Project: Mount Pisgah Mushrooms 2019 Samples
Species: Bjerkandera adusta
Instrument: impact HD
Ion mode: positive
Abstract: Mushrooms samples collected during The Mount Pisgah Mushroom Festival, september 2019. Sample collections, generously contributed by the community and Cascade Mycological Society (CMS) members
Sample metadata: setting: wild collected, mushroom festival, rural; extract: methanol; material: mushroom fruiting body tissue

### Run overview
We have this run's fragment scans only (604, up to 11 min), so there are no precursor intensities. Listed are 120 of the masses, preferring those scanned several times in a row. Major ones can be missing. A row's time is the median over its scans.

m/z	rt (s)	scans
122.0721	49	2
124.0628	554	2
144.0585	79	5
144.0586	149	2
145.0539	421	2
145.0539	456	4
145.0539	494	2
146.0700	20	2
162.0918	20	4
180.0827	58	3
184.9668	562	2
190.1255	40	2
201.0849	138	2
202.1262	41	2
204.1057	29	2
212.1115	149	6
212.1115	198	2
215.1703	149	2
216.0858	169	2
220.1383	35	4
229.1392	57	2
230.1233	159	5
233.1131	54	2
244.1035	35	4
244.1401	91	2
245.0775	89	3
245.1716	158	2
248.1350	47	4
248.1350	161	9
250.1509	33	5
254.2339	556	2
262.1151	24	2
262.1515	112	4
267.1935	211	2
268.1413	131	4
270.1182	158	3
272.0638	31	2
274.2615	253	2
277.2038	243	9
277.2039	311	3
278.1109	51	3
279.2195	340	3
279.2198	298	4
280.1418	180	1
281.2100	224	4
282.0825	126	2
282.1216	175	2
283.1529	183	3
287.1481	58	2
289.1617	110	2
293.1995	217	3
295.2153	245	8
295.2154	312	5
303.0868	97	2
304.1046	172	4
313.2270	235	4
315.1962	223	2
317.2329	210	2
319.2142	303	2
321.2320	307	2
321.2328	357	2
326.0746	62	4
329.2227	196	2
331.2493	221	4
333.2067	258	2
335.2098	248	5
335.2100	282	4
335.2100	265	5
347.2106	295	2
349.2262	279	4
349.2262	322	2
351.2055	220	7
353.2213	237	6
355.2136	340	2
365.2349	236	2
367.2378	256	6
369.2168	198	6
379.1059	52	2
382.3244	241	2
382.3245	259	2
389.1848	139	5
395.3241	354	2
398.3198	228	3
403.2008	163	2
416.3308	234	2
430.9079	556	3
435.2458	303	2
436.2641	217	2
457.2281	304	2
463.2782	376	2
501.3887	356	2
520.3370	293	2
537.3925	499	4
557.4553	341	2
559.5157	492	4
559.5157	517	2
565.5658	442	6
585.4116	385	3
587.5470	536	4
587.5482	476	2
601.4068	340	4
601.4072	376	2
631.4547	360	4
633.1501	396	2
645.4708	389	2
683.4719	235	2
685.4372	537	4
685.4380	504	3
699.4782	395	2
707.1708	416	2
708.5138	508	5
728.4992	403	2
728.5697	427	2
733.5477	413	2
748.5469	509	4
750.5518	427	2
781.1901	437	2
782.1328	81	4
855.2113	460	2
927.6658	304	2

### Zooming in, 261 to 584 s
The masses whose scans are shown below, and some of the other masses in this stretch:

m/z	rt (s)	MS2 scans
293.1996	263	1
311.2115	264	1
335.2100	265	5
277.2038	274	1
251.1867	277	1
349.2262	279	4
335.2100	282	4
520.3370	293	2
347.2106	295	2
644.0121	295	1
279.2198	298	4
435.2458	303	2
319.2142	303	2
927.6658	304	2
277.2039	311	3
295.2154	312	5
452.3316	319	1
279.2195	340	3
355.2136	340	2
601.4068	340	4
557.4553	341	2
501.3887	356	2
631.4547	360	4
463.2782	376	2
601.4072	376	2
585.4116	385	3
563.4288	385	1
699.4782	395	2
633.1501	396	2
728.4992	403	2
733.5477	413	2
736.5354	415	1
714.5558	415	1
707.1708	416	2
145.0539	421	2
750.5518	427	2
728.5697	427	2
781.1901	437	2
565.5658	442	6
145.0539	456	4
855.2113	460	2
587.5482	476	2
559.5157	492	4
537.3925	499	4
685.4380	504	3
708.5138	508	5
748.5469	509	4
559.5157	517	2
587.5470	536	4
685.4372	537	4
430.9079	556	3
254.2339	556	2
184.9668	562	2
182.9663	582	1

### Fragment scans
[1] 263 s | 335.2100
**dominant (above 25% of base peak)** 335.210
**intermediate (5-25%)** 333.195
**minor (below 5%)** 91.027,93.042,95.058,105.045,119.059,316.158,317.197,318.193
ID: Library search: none. No confident formula. Fragments with one fitting formula: 105.045 C6H5N2+.

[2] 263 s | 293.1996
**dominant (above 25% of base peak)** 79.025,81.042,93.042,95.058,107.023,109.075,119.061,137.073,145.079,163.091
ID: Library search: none. No confident formula.

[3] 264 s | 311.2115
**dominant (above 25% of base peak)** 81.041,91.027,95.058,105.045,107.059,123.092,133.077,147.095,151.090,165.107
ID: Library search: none. No confident formula. Fragments with one fitting formula: 123.092 C7H11N2+, 105.045 C6H5N2+.

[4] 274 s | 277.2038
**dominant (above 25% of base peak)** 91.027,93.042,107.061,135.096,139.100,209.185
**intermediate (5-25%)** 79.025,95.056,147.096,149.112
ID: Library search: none. No confident formula.

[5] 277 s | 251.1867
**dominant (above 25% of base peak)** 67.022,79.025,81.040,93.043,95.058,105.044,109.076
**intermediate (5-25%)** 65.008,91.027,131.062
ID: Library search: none. No confident formula. Fragments with one fitting formula: 109.076 C6H9N2+, 105.044 C6H5N2+.

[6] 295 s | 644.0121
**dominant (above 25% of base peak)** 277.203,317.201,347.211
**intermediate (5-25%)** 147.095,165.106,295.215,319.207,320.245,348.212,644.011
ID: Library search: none. No confident formula.

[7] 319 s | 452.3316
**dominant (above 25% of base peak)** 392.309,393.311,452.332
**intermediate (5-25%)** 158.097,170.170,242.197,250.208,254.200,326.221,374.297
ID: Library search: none. No confident formula. Mass differences fit C2H4O2 to 392.309. Fragments with one fitting formula: 158.097 C11H12N+.

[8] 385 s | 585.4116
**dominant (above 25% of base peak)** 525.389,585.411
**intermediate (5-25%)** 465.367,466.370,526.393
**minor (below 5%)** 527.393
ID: Likely formula C34H58O6 ([M+Na]+, ion C34H58NaO6+).
Candidates for C34H58O6 [M+Na]+, with the chance of each: CC(=O)OC(CCC(C)=CCCC=C(C)CCC(OC(C)=O)C(C)(O)CCC=C(C)C)C(C)(O)CCC=C(C)C (18%); CC(=O)OC1CC2C3(C)CCC(OC(C)=O)C(C)(C)C3CCC2(C)C2(C)CCC(C(C)(O)CCCC(C)(C)O)C12 (8%); not listed (74%)
Peaks: 525.389: C32H54NaO4+ (C2H4O2 lost); 585.411: C34H58NaO6+ precursor

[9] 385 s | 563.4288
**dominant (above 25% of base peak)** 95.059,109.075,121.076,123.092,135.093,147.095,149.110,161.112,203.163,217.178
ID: Elutes with scan 8, and together they fit one molecule, C34H58O6, as [M+Na]+ there and [M+H]+ here. So this ion is probably C34H59O6+.

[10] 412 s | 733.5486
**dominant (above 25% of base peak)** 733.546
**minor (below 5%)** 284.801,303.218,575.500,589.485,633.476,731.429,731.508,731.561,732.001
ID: Best ion formula, uncertain: C39H78N2O8P+. Another ion of the same compound would help confirm this.

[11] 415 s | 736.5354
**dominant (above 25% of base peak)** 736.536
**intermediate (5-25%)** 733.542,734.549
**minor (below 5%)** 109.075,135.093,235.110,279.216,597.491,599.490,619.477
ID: Best ion formula, uncertain: C40H75NNaO9+. Another ion of the same compound would help confirm this.

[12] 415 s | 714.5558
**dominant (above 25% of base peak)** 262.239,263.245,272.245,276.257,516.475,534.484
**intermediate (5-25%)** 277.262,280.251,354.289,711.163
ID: A weak lead: HexCer 34:2;O3, C40H75NO9, [M+H]+.

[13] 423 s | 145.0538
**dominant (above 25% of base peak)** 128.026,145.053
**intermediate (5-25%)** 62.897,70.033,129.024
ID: Best ion formula, uncertain: C6H10ClN2+. This scan alone may not settle the call.
Peaks: 128.026: C6H7ClN+ (NH3 lost); 145.053: C6H10ClN2+ precursor

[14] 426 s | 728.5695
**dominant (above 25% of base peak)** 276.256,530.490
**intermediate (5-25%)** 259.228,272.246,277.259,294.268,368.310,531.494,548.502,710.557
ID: Best ion formula, uncertain: C41H78NO9+. This scan alone may not settle the call. Much of the strong signal is not assigned to this ion.

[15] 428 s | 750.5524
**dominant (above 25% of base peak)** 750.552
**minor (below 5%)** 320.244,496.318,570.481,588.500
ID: Best ion formula, uncertain: C43H76NO9+.
Peaks: 320.244: C16H34NO5+; 570.481: C41H62O+•; 588.500: C37H66NO4+; 750.552: C43H76NO9+ precursor

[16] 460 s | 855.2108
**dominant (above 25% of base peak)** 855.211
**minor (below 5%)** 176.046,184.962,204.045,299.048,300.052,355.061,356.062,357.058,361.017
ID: Best ion formula, uncertain: C42H40NaO18+. This scan alone may not settle the call.
Peaks: 176.046: C10H8O3+•; 357.058: C16H14NaO8+; 361.017: C14H10NaO10+; 855.211: C42H40NaO18+ precursor

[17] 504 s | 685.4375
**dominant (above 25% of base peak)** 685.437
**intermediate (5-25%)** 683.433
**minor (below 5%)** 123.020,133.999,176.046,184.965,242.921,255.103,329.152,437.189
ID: Best ion formula, uncertain: C42H63NaO4P+. Another ion of the same compound would help confirm this.

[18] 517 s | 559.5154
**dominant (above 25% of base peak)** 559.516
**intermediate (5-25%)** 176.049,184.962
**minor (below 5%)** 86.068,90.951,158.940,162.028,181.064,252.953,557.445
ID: Likely inorganic or metal-containing ion. This scan alone may not settle the call.

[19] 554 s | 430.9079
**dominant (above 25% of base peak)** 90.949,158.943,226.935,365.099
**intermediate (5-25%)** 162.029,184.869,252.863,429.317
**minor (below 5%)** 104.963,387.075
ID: Likely inorganic or metal-containing ion.

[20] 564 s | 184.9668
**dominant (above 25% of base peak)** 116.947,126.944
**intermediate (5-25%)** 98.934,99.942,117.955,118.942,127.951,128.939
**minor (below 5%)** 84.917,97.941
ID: Likely inorganic or metal-containing ion.

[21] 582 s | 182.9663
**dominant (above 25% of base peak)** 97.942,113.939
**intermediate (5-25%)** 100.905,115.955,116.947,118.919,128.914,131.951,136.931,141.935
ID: Likely inorganic or metal-containing ion.

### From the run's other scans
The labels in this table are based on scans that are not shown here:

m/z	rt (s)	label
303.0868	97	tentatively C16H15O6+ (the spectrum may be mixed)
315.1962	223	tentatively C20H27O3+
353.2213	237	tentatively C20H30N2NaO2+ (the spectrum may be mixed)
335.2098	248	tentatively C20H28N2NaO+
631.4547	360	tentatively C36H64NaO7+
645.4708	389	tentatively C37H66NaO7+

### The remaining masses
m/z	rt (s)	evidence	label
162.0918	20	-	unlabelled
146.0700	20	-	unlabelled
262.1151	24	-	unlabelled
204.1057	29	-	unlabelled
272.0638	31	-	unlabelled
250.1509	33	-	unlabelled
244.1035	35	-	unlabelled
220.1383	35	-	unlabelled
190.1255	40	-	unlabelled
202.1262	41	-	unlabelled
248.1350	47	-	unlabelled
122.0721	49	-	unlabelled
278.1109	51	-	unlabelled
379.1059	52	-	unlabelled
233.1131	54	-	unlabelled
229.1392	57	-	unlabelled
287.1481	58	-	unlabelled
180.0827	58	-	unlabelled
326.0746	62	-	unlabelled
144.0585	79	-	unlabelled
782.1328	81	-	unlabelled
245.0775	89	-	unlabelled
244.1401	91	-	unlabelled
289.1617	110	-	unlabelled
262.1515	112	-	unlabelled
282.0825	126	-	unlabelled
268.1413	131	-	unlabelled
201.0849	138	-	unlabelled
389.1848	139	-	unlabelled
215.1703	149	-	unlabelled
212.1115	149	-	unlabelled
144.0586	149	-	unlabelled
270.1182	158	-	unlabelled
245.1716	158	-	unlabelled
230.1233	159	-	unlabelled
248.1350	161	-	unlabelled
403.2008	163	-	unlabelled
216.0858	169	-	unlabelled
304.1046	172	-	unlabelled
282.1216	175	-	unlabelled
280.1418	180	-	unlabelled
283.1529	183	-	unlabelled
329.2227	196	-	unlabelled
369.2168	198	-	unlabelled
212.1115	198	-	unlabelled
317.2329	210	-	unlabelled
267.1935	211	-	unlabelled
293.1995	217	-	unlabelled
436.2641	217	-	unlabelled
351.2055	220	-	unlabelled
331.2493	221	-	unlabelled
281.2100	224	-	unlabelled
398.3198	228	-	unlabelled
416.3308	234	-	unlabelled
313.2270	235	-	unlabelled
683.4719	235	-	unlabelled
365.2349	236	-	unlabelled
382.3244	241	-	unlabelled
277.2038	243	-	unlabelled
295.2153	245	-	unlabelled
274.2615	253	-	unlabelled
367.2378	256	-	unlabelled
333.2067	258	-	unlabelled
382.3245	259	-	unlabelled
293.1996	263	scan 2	unlabelled
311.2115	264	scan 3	unlabelled
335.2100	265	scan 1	unlabelled
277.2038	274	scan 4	unlabelled
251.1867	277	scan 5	unlabelled
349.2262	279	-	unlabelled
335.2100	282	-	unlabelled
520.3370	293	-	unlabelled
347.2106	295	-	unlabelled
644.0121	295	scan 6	unlabelled
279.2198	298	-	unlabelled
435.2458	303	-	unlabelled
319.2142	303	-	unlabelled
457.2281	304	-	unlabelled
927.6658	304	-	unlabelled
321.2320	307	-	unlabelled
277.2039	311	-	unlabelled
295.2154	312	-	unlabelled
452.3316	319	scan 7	unlabelled
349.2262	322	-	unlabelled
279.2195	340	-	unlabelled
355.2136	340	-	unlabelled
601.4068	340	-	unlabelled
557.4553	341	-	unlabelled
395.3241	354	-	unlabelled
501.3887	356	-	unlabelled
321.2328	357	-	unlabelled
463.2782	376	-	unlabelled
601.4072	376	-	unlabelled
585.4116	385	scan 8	probably C34H58O6 [M+Na]+
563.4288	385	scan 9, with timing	probably [M+H]+ of the molecule that gives 585.4116 (C34H58O6)
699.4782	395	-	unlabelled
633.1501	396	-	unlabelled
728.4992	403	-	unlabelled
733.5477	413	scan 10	tentatively C39H78N2O8P+
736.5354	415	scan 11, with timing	probably [M+Na]+ of the molecule that gives 714.5558 (tentatively HexCer 34:2;O3)
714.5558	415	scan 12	tentatively HexCer 34:2;O3, C40H75NO9 [M+H]+
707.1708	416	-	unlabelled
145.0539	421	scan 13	tentatively C6H10ClN2+
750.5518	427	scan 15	tentatively C43H76NO9+
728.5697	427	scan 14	tentatively C41H78NO9+ (the spectrum may be mixed)
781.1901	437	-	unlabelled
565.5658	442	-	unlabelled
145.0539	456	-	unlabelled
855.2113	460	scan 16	tentatively C42H40NaO18+
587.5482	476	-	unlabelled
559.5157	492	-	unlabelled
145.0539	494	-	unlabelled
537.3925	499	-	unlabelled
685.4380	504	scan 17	tentatively C42H63NaO4P+
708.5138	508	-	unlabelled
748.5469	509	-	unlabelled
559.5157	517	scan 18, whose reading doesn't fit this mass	unlabelled
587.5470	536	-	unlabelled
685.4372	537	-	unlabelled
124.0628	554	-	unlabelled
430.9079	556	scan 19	probably an inorganic or metal-containing ion
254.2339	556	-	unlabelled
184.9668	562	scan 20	probably an inorganic or metal-containing ion
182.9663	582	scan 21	probably an inorganic or metal-containing ion

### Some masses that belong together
- At 385 s, 2 masses probably come from one molecule, C34H58O6: 585.4116 [M+Na]+ and 563.4288 [M+H]+.
- At 415 s, 2 masses probably come from one molecule, tentatively HexCer 34:2;O3 (C40H75NO9): 714.5558 [M+H]+ and 736.5354 [M+Na]+.